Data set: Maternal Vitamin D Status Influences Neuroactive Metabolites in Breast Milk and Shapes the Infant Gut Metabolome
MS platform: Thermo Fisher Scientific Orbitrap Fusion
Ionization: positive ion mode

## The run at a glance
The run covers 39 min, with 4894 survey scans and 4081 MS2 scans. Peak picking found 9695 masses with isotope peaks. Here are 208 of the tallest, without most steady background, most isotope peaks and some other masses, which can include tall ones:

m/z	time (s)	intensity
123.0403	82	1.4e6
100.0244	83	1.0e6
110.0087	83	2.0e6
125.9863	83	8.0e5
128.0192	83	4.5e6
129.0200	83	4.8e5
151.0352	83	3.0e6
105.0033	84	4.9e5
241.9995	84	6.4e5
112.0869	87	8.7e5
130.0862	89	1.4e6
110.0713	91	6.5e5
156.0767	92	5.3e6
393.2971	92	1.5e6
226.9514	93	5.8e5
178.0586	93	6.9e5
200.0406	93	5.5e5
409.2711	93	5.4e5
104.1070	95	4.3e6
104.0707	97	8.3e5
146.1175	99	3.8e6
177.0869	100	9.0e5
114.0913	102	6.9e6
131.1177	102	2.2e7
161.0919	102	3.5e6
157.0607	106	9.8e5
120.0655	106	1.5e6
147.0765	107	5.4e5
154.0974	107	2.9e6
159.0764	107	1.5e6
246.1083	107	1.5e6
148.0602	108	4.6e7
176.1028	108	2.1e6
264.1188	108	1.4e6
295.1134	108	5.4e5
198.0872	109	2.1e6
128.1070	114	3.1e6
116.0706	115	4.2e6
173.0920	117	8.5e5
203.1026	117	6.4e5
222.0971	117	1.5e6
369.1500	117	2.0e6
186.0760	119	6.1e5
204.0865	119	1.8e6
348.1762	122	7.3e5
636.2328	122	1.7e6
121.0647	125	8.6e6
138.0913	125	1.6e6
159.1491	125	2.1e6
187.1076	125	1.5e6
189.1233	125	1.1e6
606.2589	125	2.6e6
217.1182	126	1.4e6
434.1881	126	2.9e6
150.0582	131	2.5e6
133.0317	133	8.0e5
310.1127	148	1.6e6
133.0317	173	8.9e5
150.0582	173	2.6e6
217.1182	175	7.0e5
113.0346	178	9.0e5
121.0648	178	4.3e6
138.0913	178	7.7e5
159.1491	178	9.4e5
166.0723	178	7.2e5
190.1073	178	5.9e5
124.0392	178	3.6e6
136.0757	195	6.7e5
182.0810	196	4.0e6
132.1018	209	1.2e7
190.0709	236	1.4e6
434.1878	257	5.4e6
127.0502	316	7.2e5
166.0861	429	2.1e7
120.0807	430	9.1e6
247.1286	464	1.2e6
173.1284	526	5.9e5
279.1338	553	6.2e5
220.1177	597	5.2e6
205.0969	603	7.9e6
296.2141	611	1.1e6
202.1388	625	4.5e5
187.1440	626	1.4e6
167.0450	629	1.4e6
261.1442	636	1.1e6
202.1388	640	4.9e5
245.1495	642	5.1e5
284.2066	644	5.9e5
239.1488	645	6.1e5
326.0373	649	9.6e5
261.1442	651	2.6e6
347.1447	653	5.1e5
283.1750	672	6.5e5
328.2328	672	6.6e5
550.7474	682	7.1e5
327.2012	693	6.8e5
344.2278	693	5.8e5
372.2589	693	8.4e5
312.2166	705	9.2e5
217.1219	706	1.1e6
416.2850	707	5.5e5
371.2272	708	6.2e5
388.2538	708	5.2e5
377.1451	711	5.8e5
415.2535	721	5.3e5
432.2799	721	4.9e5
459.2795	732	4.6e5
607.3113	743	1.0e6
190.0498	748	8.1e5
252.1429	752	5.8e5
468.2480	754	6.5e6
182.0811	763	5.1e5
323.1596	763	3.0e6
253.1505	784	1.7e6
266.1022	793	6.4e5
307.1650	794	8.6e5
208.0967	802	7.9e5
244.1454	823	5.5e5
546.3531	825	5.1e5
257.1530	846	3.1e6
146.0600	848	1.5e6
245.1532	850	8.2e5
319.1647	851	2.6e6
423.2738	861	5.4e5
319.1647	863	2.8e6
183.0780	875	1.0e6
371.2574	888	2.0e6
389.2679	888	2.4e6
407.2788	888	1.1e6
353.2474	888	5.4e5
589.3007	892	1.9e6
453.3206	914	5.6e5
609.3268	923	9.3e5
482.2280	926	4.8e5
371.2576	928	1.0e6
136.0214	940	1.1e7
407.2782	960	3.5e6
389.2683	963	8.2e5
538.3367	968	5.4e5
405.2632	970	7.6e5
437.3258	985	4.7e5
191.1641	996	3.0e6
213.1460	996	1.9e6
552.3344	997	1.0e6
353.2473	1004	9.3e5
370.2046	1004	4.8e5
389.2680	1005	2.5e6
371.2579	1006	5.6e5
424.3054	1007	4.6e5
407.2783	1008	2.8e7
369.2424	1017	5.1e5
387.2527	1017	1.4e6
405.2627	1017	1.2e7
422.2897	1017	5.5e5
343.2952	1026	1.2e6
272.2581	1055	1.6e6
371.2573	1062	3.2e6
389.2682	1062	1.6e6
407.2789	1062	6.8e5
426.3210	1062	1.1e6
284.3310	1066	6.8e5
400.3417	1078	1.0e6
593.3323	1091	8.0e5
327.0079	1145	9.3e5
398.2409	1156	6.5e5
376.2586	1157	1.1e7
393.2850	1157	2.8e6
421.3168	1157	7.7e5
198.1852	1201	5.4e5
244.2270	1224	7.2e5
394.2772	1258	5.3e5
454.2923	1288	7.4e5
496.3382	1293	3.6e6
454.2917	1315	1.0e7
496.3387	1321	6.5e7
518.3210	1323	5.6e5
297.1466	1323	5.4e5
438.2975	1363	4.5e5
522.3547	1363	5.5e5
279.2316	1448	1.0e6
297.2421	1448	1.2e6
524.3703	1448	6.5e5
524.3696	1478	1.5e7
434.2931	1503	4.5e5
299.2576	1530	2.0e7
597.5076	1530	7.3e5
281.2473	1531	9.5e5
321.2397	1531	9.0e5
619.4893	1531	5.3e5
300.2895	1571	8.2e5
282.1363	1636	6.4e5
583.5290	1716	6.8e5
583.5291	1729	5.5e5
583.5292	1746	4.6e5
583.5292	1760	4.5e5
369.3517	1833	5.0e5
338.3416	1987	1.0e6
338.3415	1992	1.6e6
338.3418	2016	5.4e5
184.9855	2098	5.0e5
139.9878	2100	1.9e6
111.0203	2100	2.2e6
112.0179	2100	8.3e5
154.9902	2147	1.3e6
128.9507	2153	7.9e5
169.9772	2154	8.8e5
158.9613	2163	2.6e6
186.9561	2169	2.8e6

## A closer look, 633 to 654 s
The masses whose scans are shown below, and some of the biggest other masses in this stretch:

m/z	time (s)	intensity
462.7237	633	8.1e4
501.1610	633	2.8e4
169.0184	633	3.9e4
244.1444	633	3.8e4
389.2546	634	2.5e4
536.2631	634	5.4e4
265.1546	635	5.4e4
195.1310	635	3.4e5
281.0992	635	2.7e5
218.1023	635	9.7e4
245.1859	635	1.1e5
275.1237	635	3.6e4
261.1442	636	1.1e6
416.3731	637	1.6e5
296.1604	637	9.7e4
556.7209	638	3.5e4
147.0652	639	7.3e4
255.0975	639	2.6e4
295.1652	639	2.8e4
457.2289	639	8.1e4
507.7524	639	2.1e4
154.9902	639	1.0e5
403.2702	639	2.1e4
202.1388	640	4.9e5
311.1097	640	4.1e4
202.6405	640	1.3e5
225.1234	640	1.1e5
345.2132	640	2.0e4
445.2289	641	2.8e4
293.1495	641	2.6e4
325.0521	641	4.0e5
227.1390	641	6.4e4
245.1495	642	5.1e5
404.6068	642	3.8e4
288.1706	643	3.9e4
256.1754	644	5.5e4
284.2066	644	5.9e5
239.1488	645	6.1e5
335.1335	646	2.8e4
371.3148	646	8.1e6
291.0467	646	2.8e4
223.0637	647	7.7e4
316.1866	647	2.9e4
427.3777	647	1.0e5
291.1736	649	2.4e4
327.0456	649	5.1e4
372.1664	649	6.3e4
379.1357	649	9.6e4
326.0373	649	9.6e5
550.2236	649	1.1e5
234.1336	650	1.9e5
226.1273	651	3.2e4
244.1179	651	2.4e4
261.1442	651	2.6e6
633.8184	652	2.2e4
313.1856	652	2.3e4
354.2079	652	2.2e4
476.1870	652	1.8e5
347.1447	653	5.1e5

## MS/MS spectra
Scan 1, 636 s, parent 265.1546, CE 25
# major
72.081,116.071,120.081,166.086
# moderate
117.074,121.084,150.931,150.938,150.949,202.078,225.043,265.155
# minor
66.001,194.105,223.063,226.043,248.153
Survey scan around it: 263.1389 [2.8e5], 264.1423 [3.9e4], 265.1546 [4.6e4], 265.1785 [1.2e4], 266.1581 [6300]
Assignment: Ion formula C14H21N2O3+; adduct and structure open. (p = 0.96).
Chance of each structure for C14H20N2O3 [M+H]+:
  Valylphenylalanine, CC(C)C(N)C(=O)NC(Cc1ccccc1)C(=O)O: 0.31
  not listed: 0.69
Assigned peaks:
  m/z 265.155 C14H21N2O3+ (precursor)
  m/z 166.086 C9H12NO2+ (C5H9NO lost)
  m/z 120.081 C8H10N+ (C6H11NO3 lost)
  m/z 116.071 C5H10NO2+ (C9H11NO lost)
  m/z 72.081 C4H10N+ (C10H11NO3 lost)

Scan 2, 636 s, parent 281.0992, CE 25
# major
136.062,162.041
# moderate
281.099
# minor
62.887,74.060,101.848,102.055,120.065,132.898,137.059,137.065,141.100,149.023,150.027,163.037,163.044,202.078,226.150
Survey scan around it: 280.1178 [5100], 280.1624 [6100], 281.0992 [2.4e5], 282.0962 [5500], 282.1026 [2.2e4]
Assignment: Tentatively 3-hydroxy-2-(7H-purin-6-ylcarbamoylamino)butanoic acid, CC(O)C(NC(=O)Nc1ncnc2nc[nH]c12)C(=O)O (C10H12N6O4, [M+H]+). (p = 0.66).
Chance of each structure for C10H12N6O4 [M+H]+:
  3-hydroxy-2-(7H-purin-6-ylcarbamoylamino)butanoic acid, CC(O)C(NC(=O)Nc1ncnc2nc[nH]c12)C(=O)O: 0.66
  not listed: 0.34
Assigned peaks:
  m/z 281.099 C10H13N6O4+ (precursor)
  m/z 162.041 C6H4N5O+ (C4H9NO3 lost)
  m/z 136.062 C5H6N5+ (C5H7NO4 lost)
  m/z 120.065 C4H10NO3+ (C6H3N5O lost)

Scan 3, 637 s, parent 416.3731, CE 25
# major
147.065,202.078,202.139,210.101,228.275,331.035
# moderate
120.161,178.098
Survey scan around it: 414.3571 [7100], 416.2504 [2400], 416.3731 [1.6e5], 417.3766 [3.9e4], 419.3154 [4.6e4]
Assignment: Tentative composition C24H50NO4+.

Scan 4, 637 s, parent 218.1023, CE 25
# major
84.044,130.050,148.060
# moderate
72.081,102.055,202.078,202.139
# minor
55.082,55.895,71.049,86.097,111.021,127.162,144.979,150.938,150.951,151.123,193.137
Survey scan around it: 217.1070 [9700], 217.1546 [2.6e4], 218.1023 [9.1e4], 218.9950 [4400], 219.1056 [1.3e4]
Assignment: Ion C9H16NO5+, likely [M+H]+ of C9H15NO5; structure open. (p = 0.96). Class: Carboxylic acids and derivatives.
Chance of each structure for C9H15NO5 [M+H]+:
  2-(butanoylamino)pentanedioic acid, CCCC(=O)NC(CCC(=O)O)C(=O)O: 0.42
  not listed: 0.58
Assigned peaks:
  m/z 148.060 C5H10NO4+ (C4H6O lost)
  m/z 130.050 C5H8NO3+ (C4H8O2 lost)
  m/z 102.055 C4H8NO2+ (C5H8O3 lost)
  m/z 86.097 C5H12N+ (C4H4O5 lost)
  m/z 84.044 C4H6NO+ (C5H10O4 lost)
  m/z 72.081 C4H10N+ (C5H6O5 lost)
  m/z 71.049 C4H7O+ (C5H9NO4 lost)

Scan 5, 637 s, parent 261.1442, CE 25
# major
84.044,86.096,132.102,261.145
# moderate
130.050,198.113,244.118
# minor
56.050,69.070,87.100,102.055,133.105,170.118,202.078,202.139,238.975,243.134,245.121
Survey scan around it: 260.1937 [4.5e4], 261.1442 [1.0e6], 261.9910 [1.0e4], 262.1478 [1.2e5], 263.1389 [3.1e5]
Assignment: [M+H]+ of gamma-Glutamylleucine (C11H20N2O5); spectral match. OC(CCC(N)C(=O)O)=NC(CC(C)C)C(=O)O Stereochemistry is not determined. Belongs to Organic acids and derivatives > Carboxylic acids and derivatives.
Assigned peaks:
  m/z 261.145 C11H21N2O5+ (precursor)
  m/z 244.118 C11H18NO5+ (NH3 lost)
  m/z 243.134 C11H19N2O4+ (H2O lost)
  m/z 198.113 C10H16NO3+ (CH5NO2 lost)
  m/z 170.118 C9H16NO2+ (C2H5NO3 lost)
  m/z 132.102 C6H14NO2+ (C5H7NO3 lost)
  m/z 130.050 C5H8NO3+ (C6H13NO2 lost)
  m/z 102.055 C4H8NO2+ (C7H13NO3 lost)
  m/z 86.096 C5H12N+ (C6H9NO5 lost)
  m/z 84.044 C4H6NO+ (C7H15NO4 lost)
  m/z 56.050 C3H6N+

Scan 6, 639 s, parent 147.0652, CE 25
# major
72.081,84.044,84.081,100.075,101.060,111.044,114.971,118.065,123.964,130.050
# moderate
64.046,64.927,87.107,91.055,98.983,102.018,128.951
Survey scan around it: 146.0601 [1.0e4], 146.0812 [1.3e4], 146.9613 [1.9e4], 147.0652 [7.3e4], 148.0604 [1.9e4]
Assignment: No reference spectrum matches. No formula scored well. Neutral losses: 2 H2O to 111.044, CH2O2 to 101.060. Low-mass fragments fit 101.060 C5H9O2+, 84.081 C5H10N+, 84.044 C4H6NO+.

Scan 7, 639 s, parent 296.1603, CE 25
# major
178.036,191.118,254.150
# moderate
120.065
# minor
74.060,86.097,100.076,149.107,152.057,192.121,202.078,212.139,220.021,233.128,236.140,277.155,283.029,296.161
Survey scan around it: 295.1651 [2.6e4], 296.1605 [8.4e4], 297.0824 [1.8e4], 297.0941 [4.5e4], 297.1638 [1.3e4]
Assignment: Tentative composition C14H22N3O4+. (p = 0.80).
Assigned peaks:
  m/z 296.161 C14H22N3O4+ (precursor)
  m/z 254.150 C12H20N3O3+ (C2H2O lost)
  m/z 236.140 C12H18N3O2+ (C2H4O2 lost)
  m/z 233.128 C13H17N2O2+ (CH5NO2 lost)
  m/z 191.118 C11H15N2O+ (C3H7NO3 lost)
  m/z 149.107 C9H13N2+ (C5H9NO4 lost)
  m/z 120.065 C4H10NO3+ (C10H12N2O lost)
  m/z 74.060 C3H8NO+

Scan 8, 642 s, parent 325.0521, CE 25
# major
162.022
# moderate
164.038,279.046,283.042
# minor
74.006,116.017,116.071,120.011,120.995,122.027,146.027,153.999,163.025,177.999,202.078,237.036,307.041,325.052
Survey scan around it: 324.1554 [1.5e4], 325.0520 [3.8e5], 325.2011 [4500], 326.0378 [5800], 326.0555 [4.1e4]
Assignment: Putatively N,N'-Diacetyl-L-cystine (C10H16N2O6S2, [M+H]+): CC(=O)NC(CSSCC(NC(C)=O)C(=O)O)C(=O)O.
Assigned peaks:
  m/z 325.052 C10H17N2O6S2+ (precursor)
  m/z 307.041 C10H15N2O5S2+ (H2O lost)
  m/z 283.042 C8H15N2O5S2+ (C2H2O lost)
  m/z 279.046 C9H15N2O4S2+ (CH2O2 lost)
  m/z 237.036 C7H13N2O3S2+ (C3H4O3 lost)
  m/z 177.999 C5H8NO2S2+ (C5H9NO4 lost)
  m/z 164.038 C5H10NO3S+ (*SCC(NC(C)=O)C(=O)O)
  m/z 162.022 C5H8NO3S+ (*SCC(NC(C)=O)C(=O)O)
  m/z 153.999 C3H8NO2S2+ (C7H9NO4 lost)
  m/z 146.027 C5H8NO2S+ (C5H9NO4S lost)
  m/z 122.027 C3H8NO2S+
  m/z 120.995 C3H5O3S+
  m/z 120.011 C3H6NO2S+
  m/z 116.017 C4H6NOS+
  m/z 74.006 C2H4NS+

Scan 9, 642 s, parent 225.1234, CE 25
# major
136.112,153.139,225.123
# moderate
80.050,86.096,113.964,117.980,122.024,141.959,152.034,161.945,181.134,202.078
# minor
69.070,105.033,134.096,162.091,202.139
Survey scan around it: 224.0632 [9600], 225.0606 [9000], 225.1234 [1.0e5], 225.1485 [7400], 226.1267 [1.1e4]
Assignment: Ion C11H17N2O3+, likely [M+H]+ of C11H16N2O3; structure open. (p = 0.90).
Chance of each structure for C11H16N2O3 [M+H]+:
  NCCCCCn1c(C=O)ccc1C(=O)O (in silico): 0.12
  not listed: 0.88
Assigned peaks:
  m/z 225.123 C11H17N2O3+ (precursor)
  m/z 181.134 C10H17N2O+ (CO2 lost)
  m/z 162.091 C10H12NO+ (CH5NO2 lost)
  m/z 153.139 C9H17N2+ (C2O3 lost)
  m/z 152.034 C7H6NO3+ (C4H11N lost)
  m/z 136.112 C9H14N+ (C2H3NO3 lost)
  m/z 134.096 C9H12N+ (C2H5NO3 lost)
  m/z 122.024 C6H4NO2+ (C5H13NO lost)
  m/z 105.033 C7H5O+ (C4H12N2O2 lost)
  m/z 86.096 C5H12N+ (C6H5NO3 lost)
  m/z 80.050 C5H6N+ (C6H11NO3 lost)
  m/z 69.070 C5H9+ (C6H8N2O3 lost)

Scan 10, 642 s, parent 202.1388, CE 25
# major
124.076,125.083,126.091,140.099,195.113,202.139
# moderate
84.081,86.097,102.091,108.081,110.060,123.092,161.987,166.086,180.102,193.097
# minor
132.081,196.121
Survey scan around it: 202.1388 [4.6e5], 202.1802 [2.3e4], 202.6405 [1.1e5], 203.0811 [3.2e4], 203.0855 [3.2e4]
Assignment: Reads as multiply charged ion. Another ion of the same compound would help confirm this. (p = 0.90)

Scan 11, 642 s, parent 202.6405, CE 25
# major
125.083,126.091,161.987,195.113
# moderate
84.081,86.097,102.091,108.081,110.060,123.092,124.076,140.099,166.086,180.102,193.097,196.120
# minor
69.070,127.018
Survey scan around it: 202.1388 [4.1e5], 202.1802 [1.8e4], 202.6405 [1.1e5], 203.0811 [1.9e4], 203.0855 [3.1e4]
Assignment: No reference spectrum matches. No formula scored well. The spectrum may be mixed.

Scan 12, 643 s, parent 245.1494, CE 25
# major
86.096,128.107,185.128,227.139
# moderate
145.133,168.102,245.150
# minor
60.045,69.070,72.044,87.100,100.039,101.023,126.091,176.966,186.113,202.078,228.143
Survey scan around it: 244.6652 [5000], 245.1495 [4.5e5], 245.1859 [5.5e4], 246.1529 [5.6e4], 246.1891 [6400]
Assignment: Ion C11H21N2O4+, likely [M+H]+ of C11H20N2O4; structure open. (p = 0.99). Class: Fatty Acyls.
Chance of each structure for C11H20N2O4 [M+H]+:
  CC(=O)NCCCCCNC(=O)CCC(=O)O (in silico): 0.22
  not listed: 0.78
Assigned peaks:
  m/z 245.150 C11H21N2O4+ (precursor)
  m/z 227.139 C11H19N2O3+ (H2O lost)
  m/z 186.113 C9H16NO3+ (C2H5NO lost)
  m/z 185.128 C9H17N2O2+ (C2H4O2 lost)
  m/z 168.102 C9H14NO2+ (C2H7NO2 lost)
  m/z 145.133 C7H17N2O+ (C4H4O3 lost)
  m/z 128.107 C7H14NO+ (C4H7NO3 lost)
  m/z 100.039 C4H6NO2+ (C7H15NO2 lost)
  m/z 86.096 C5H12N+ (C6H9NO4 lost)
  m/z 72.044 C3H6NO+ (C8H15NO3 lost)
  m/z 69.070 C5H9+ (C6H12N2O4 lost)

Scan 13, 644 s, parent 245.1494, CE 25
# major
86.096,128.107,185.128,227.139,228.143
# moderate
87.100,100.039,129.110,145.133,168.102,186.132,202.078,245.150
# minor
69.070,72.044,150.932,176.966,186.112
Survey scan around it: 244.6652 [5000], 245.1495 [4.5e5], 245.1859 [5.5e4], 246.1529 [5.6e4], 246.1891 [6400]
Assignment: Ion C11H21N2O4+, likely [M+H]+ of C11H20N2O4; structure open. (p = 0.98). Class: Fatty Acyls.
Chance of each structure for C11H20N2O4 [M+H]+:
  CC(=O)NCCCCCNC(=O)CCC(=O)O (in silico): 0.22
  not listed: 0.78
Assigned peaks:
  m/z 245.150 C11H21N2O4+ (precursor)
  m/z 227.139 C11H19N2O3+ (H2O lost)
  m/z 186.112 C9H16NO3+ (C2H5NO lost)
  m/z 185.128 C9H17N2O2+ (C2H4O2 lost)
  m/z 168.102 C9H14NO2+ (C2H7NO2 lost)
  m/z 145.133 C7H17N2O+ (C4H4O3 lost)
  m/z 128.107 C7H14NO+ (C4H7NO3 lost)
  m/z 100.039 C4H6NO2+ (C7H15NO2 lost)
  m/z 86.096 C5H12N+ (C6H9NO4 lost)
  m/z 72.044 C3H6NO+ (C8H15NO3 lost)
  m/z 69.070 C5H9+ (C6H12N2O4 lost)

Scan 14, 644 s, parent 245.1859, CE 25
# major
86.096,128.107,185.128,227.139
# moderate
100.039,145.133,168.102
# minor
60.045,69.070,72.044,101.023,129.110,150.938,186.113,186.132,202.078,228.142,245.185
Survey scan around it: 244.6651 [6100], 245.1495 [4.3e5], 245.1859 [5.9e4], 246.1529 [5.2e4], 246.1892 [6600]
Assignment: Ion formula C12H25N2O3+; adduct and structure open. (p = 0.99) The spectrum may be mixed.
Assigned peaks:
  m/z 245.185 C12H25N2O3+ (precursor)
  m/z 186.113 C9H16NO3+ (C3H9N lost)
  m/z 185.128 C9H17N2O2+ (C3H8O lost)
  m/z 168.102 C9H14NO2+
  m/z 145.133 C7H17N2O+ (C5H8O2 lost)
  m/z 128.107 C7H14NO+ (C5H11NO2 lost)
  m/z 100.039 C4H6NO2+ (C8H19NO lost)
  m/z 86.096 C5H12N+ (C7H13NO3 lost)
  m/z 72.044 C3H6NO+ (C9H19NO2 lost)
  m/z 60.045 C2H6NO+ (C10H19NO2 lost)

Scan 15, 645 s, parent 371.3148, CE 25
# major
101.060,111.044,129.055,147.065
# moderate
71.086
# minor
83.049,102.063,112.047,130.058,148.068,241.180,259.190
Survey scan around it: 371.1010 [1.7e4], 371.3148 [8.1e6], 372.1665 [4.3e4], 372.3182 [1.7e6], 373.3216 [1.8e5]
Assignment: Level 2: Di(2-ethylhexyl) adipate | C22H42O4 | [M+H]+ | CCCCC(CC)COC(=O)CCCCC(=O)OCC(CC)CCCC. Class: Lipids and lipid-like molecules > Fatty Acyls.
Assigned peaks:
  m/z 259.190 C14H27O4+ (*OC(=O)CCCCC(=O)OCC(CC)CCCC)
  m/z 241.180 C14H25O3+ (*C(=O)CCCCC(=O)OCC(CC)CCCC)
  m/z 147.065 C6H11O4+
  m/z 129.055 C6H9O3+
  m/z 111.044 C6H7O2+
  m/z 101.060 C5H9O2+
  m/z 83.049 C5H7O+
  m/z 71.086 C5H11+

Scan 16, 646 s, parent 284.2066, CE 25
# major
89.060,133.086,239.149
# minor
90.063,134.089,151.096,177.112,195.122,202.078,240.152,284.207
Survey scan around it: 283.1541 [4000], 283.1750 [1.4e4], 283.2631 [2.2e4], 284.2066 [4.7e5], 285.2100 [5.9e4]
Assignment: Tentatively 3,6,9,12,15-Pentaoxaheptadecan-1-ol, CCOCCOCCOCCOCCOCCO (C12H26O6, [M+NH4]+). (p = 0.55). Class: Organooxygen compounds.
Chance of each structure for C12H26O6 [M+NH4]+:
  3,6,9,12,15-Pentaoxaheptadecan-1-ol, CCOCCOCCOCCOCCOCCO: 0.55
  not listed: 0.45
Assigned peaks:
  m/z 284.207 C12H30NO6+ (precursor)
  m/z 239.149 C10H23O6+ (C2H7N lost)
  m/z 133.086 C6H13O3+
  m/z 89.060 C4H9O2+

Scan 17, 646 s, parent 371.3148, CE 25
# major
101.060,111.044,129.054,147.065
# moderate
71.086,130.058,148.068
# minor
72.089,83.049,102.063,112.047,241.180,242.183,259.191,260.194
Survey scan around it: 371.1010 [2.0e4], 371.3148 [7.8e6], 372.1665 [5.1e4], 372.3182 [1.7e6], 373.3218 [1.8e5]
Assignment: Level 2: Di(2-ethylhexyl) adipate | C22H42O4 | [M+H]+ | CCCCC(CC)COC(=O)CCCCC(=O)OCC(CC)CCCC.
Assigned peaks:
  m/z 259.191 C14H27O4+ (*OC(=O)CCCCC(=O)OCC(CC)CCCC)
  m/z 241.180 C14H25O3+ (*C(=O)CCCCC(=O)OCC(CC)CCCC)
  m/z 147.065 C6H11O4+
  m/z 129.054 C6H9O3+
  m/z 111.044 C6H7O2+
  m/z 101.060 C5H9O2+
  m/z 83.049 C5H7O+
  m/z 71.086 C5H11+

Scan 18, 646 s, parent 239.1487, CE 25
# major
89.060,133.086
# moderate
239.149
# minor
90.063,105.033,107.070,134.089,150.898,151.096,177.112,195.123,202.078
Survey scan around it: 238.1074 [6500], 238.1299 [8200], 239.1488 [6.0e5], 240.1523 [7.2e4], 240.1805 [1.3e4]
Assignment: Appears at about the same time as scan 16, whose fragments include this mass, so it may be a piece formed before the scan. From this scan alone: Ion formula C10H23O6+; adduct and structure open. (p = 1.00). Class: Organooxygen compounds. May be an in-source fragment.
Assigned peaks:
  m/z 239.149 C10H23O6+ (precursor)
  m/z 177.112 C8H17O4+ (C2H6O2 lost)
  m/z 151.096 C6H15O4+ (C4H8O2 lost)
  m/z 133.086 C6H13O3+ (C4H10O3 lost)
  m/z 89.060 C4H9O2+ (C6H14O4 lost)

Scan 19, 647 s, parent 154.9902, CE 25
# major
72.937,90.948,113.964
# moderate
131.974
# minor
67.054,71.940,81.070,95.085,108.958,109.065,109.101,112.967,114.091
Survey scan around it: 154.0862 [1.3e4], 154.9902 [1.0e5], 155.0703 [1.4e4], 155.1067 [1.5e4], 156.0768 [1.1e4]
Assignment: Reads as inorganic or metal-containing ion. (p = 0.80)

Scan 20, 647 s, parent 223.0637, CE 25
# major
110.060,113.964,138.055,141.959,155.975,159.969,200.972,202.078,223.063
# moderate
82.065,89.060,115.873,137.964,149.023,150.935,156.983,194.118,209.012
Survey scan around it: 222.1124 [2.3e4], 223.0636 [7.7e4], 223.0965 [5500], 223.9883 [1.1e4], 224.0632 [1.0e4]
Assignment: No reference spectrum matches. No formula scored well. Low-mass fragments fit 110.060 C6H8NO+, 89.060 C4H9O2+, 82.065 C5H8N+.

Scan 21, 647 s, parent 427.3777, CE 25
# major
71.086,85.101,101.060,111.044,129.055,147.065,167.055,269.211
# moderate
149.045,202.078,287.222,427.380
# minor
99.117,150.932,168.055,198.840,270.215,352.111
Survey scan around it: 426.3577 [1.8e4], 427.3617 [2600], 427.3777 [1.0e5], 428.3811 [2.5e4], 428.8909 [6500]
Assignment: Ion C26H51O4+, likely [M+H]+ of C26H50O4; structure open. (p = 0.99). Class: Fatty Acyls.
Chance of each structure for C26H50O4 [M+H]+:
  bis(8-methylnonyl) hexanedioate, CC(C)CCCCCCCOC(=O)CCCCC(=O)OCCCCCCCC(C)C: 0.21
  didecyl hexanedioate, CCCCCCCCCCOC(=O)CCCCC(=O)OCCCCCCCCCC: 0.05
  CC(C)CCCC(C)CCOC(=O)CCCCC(=O)OCCC(C)CCCC(C)C (in silico): 0.04
  bis(5-methyl-2-propan-2-ylhexyl) hexanedioate, CC(C)CCC(COC(=O)CCCCC(=O)OCC(CCC(C)C)C(C)C)C(C)C: 0.04
  bis(2-ethyloctyl) hexanedioate, CCCCCCC(CC)COC(=O)CCCCC(=O)OCC(CC)CCCCCC: 0.04
  not listed: 0.62
Assigned peaks:
  m/z 427.380 C26H51O4+ (precursor)
  m/z 287.222 C16H31O4+ (C10H20 lost)
  m/z 269.211 C16H29O3+ (C10H22O lost)
  m/z 147.065 C6H11O4+
  m/z 129.055 C6H9O3+
  m/z 111.044 C6H7O2+
  m/z 101.060 C5H9O2+
  m/z 99.117 C7H15+
  m/z 85.101 C6H13+
  m/z 71.086 C5H11+

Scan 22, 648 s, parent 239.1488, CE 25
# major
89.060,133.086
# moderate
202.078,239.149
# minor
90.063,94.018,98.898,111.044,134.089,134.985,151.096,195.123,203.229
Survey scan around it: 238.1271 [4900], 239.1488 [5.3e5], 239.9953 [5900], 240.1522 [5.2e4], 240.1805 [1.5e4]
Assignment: Elutes with scan 16, which has this ion among its fragments, so it may be a piece broken off in the ion source. Going by this scan only: Ion formula C10H23O6+; adduct and structure open. May be an in-source fragment. (p = 1.00).
Assigned peaks:
  m/z 239.149 C10H23O6+ (precursor)
  m/z 195.123 C8H19O5+ (C2H4O lost)
  m/z 151.096 C6H15O4+ (C4H8O2 lost)
  m/z 133.086 C6H13O3+ (C4H10O3 lost)
  m/z 111.044 C6H7O2+
  m/z 89.060 C4H9O2+ (C6H14O4 lost)

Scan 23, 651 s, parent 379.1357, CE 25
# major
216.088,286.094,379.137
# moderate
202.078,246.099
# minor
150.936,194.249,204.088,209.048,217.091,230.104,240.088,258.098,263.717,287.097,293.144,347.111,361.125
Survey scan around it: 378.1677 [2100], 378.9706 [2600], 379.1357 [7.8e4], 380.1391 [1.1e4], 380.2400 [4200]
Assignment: Ion C15H19N6O6+, likely [M+H]+ of C15H18N6O6; structure open. (p = 0.89).
Chance of each structure for C15H18N6O6 [M+H]+:
  COC(=O)NC(C(=O)O)C(O)Cc1c(C)nc2n(C)c3nc[nH]c3c(=O)n12 (in silico): 0.22
  not listed: 0.78
Assigned peaks:
  m/z 379.137 C15H19N6O6+ (precursor)
  m/z 361.125 C15H17N6O5+ (H2O lost)
  m/z 347.111 C14H15N6O5+ (CH4O lost)
  m/z 286.094 C13H12N5O3+ (C2H7NO3 lost)
  m/z 258.098 C12H12N5O2+ (C3H7NO4 lost)
  m/z 246.099 C11H12N5O2+ (C4H7NO4 lost)
  m/z 240.088 C12H10N5O+ (C3H9NO5 lost)
  m/z 230.104 C11H12N5O+ (C4H7NO5 lost)
  m/z 216.088 C10H10N5O+ (C5H9NO5 lost)
  m/z 204.088 C9H10N5O+ (C6H9NO5 lost)

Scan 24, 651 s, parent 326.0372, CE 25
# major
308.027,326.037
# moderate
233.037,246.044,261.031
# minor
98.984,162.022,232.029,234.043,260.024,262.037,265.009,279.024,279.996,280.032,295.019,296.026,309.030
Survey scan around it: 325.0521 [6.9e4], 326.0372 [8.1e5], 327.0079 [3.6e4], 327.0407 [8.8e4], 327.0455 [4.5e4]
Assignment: Likely Urothion, CSc1c(C(O)CO)sc2nc3nc(N)[nH]c(=O)c3nc12 (C11H11N5O3S2, [M+H]+). (p = 0.76). Class: Pteridines and derivatives.
Chance of each structure for C11H11N5O3S2 [M+H]+:
  Urothion, CSc1c(C(O)CO)sc2nc3nc(N)[nH]c(=O)c3nc12: 0.76
  not listed: 0.24
Assigned peaks:
  m/z 326.037 C11H12N5O3S2+ (precursor)
  m/z 308.027 C11H10N5O2S2+ (H2O lost)
  m/z 296.026 C10H10N5O2S2+ (CH2O lost)
  m/z 295.019 C10H9N5O2S2+•
  m/z 280.032 C10H10N5OS2+ (CH2O2 lost)
  m/z 279.996 C9H6N5O2S2+ (C2H6O lost)
  m/z 279.024 C10H9N5OS2+•
  m/z 261.031 C10H7N5O2S+•
  m/z 260.024 C10H6N5O2S+
  m/z 246.044 C10H8N5OS+ (CH4O2S lost)
  m/z 234.043 C9H8N5OS+ (C2H4O2S lost)
  m/z 233.037 C9H7N5OS+•
  m/z 232.029 C9H6N5OS+ (C2H6O2S lost)
  m/z 162.022 C5H8NO3S+ (C6H4N4S lost)

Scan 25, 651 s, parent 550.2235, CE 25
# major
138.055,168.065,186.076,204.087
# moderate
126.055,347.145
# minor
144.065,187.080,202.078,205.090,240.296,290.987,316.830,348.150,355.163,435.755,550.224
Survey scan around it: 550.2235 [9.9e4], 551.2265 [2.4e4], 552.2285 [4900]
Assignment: Ion formula C22H36N3O13+; adduct and structure open. (p = 1.00).
Assigned peaks:
  m/z 550.224 C22H36N3O13+ (precursor)
  m/z 347.145 C14H23N2O8+
  m/z 204.087 C8H14NO5+
  m/z 186.076 C8H12NO4+
  m/z 168.065 C8H10NO3+
  m/z 144.065 C6H10NO3+
  m/z 138.055 C7H8NO2+
  m/z 126.055 C6H8NO2+

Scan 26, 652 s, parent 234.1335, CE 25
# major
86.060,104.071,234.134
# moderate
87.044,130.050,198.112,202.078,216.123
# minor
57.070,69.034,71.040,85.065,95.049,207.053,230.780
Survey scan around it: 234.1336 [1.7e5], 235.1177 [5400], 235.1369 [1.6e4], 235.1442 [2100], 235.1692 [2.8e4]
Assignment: [M+H]+ of Hopantenic acid (C10H19NO5); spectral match. CC(C)(CO)C(O)C(=O)NCCCC(=O)O.
Assigned peaks:
  m/z 234.134 C10H20NO5+ (precursor)
  m/z 216.123 C10H18NO4+ (H2O lost)
  m/z 198.112 C10H16NO3+ (2 H2O lost)
  m/z 130.050 C5H8NO3+ (*C(=O)NCCCC(=O)O)
  m/z 104.071 C4H10NO2+ (*NCCCC(=O)O)
  m/z 95.049 C6H7O+
  m/z 87.044 C4H7O2+ (*CCCC(=O)O)
  m/z 86.060 C4H8NO+ (C6H12O4 lost)
  m/z 85.065 C5H9O+ (C5H11NO4 lost)
  m/z 69.034 C4H5O+ (C6H15NO4 lost)
  m/z 57.070 C4H9+ (C6H11NO5 lost)

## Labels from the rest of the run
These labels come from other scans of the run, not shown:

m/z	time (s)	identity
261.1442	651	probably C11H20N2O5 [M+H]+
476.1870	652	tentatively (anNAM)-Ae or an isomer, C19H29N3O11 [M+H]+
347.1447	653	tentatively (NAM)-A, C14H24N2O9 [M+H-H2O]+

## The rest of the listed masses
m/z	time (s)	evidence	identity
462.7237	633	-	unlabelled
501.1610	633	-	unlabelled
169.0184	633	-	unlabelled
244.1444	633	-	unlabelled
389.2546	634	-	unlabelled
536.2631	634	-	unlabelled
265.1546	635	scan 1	C14H21N2O3+
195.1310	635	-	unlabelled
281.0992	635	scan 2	tentatively 3-hydroxy-2-(7H-purin-6-ylcarbamoylamino)butanoic acid, C10H12N6O4 [M+H]+
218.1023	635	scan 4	probably C9H15NO5 [M+H]+
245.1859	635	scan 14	C12H25N2O3+ (the spectrum may be mixed)
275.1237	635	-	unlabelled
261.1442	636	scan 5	putatively gamma-Glutamylleucine or an isomer, C11H20N2O5 [M+H]+
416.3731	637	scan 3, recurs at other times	tentatively C24H50NO4+ (perhaps background, or a peak's tail)
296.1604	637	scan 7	tentatively C14H22N3O4+
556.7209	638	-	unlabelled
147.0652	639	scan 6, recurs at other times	unlabelled (perhaps background, or a peak's tail)
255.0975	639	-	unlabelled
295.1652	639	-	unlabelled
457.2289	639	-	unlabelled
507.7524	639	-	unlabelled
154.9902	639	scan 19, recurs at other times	probably an inorganic or metal-containing ion (perhaps background, or a peak's tail)
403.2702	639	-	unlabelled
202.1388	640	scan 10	probably a multiply charged ion
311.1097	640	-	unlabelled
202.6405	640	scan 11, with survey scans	probably an isotope peak of 202.1388
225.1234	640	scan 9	probably C11H16N2O3 [M+H]+
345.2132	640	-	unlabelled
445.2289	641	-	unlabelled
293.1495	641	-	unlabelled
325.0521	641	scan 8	putatively N,N'-Diacetyl-L-cystine, C10H16N2O6S2 [M+H]+
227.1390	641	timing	probably [M+H-H2O]+ of the molecule that gives 245.1495 (C11H20N2O4)
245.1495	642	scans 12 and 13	probably C11H20N2O4 [M+H]+
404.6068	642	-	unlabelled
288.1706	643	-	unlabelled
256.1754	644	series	likely an ethoxylated polymer, one of a series with steps of C2H4O
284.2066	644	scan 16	tentatively 3,6,9,12,15-Pentaoxaheptadecan-1-ol, C12H26O6 [M+NH4]+, usually a lab contaminant
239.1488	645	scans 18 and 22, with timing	C10H23O6+, probably an in-source fragment of the molecule that gives 284.2066 (tentatively 3,6,9,12,15-Pentaoxaheptadecan-1-ol), usually a lab contaminant
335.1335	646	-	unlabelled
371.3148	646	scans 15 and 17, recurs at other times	putatively Di(2-ethylhexyl) adipate, C22H42O4 [M+H]+, usually a lab contaminant (perhaps background, or a peak's tail)
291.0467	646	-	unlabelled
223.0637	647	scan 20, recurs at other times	unlabelled (perhaps background, or a peak's tail)
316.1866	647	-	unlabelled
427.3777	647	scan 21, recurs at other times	probably C26H50O4 [M+H]+ (perhaps background, or a peak's tail)
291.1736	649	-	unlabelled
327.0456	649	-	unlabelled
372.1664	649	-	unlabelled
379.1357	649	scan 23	probably C15H18N6O6 [M+H]+
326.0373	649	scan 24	likely Urothion, C11H11N5O3S2 [M+H]+
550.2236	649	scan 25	C22H36N3O13+
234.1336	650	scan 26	putatively Hopantenic acid, C10H19NO5 [M+H]+
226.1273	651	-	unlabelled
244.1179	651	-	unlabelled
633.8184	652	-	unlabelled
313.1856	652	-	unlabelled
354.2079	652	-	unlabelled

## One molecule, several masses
- At 642 s, 2 masses probably come from one molecule, C11H20N2O4: 245.1495 [M+H]+ and 227.1390 [M+H-H2O]+.
- At 644 s, 2 masses probably come from one molecule, tentatively 3,6,9,12,15-Pentaoxaheptadecan-1-ol (C12H26O6), usually a lab contaminant: 284.2066 [M+NH4]+ and 239.1488 fragment.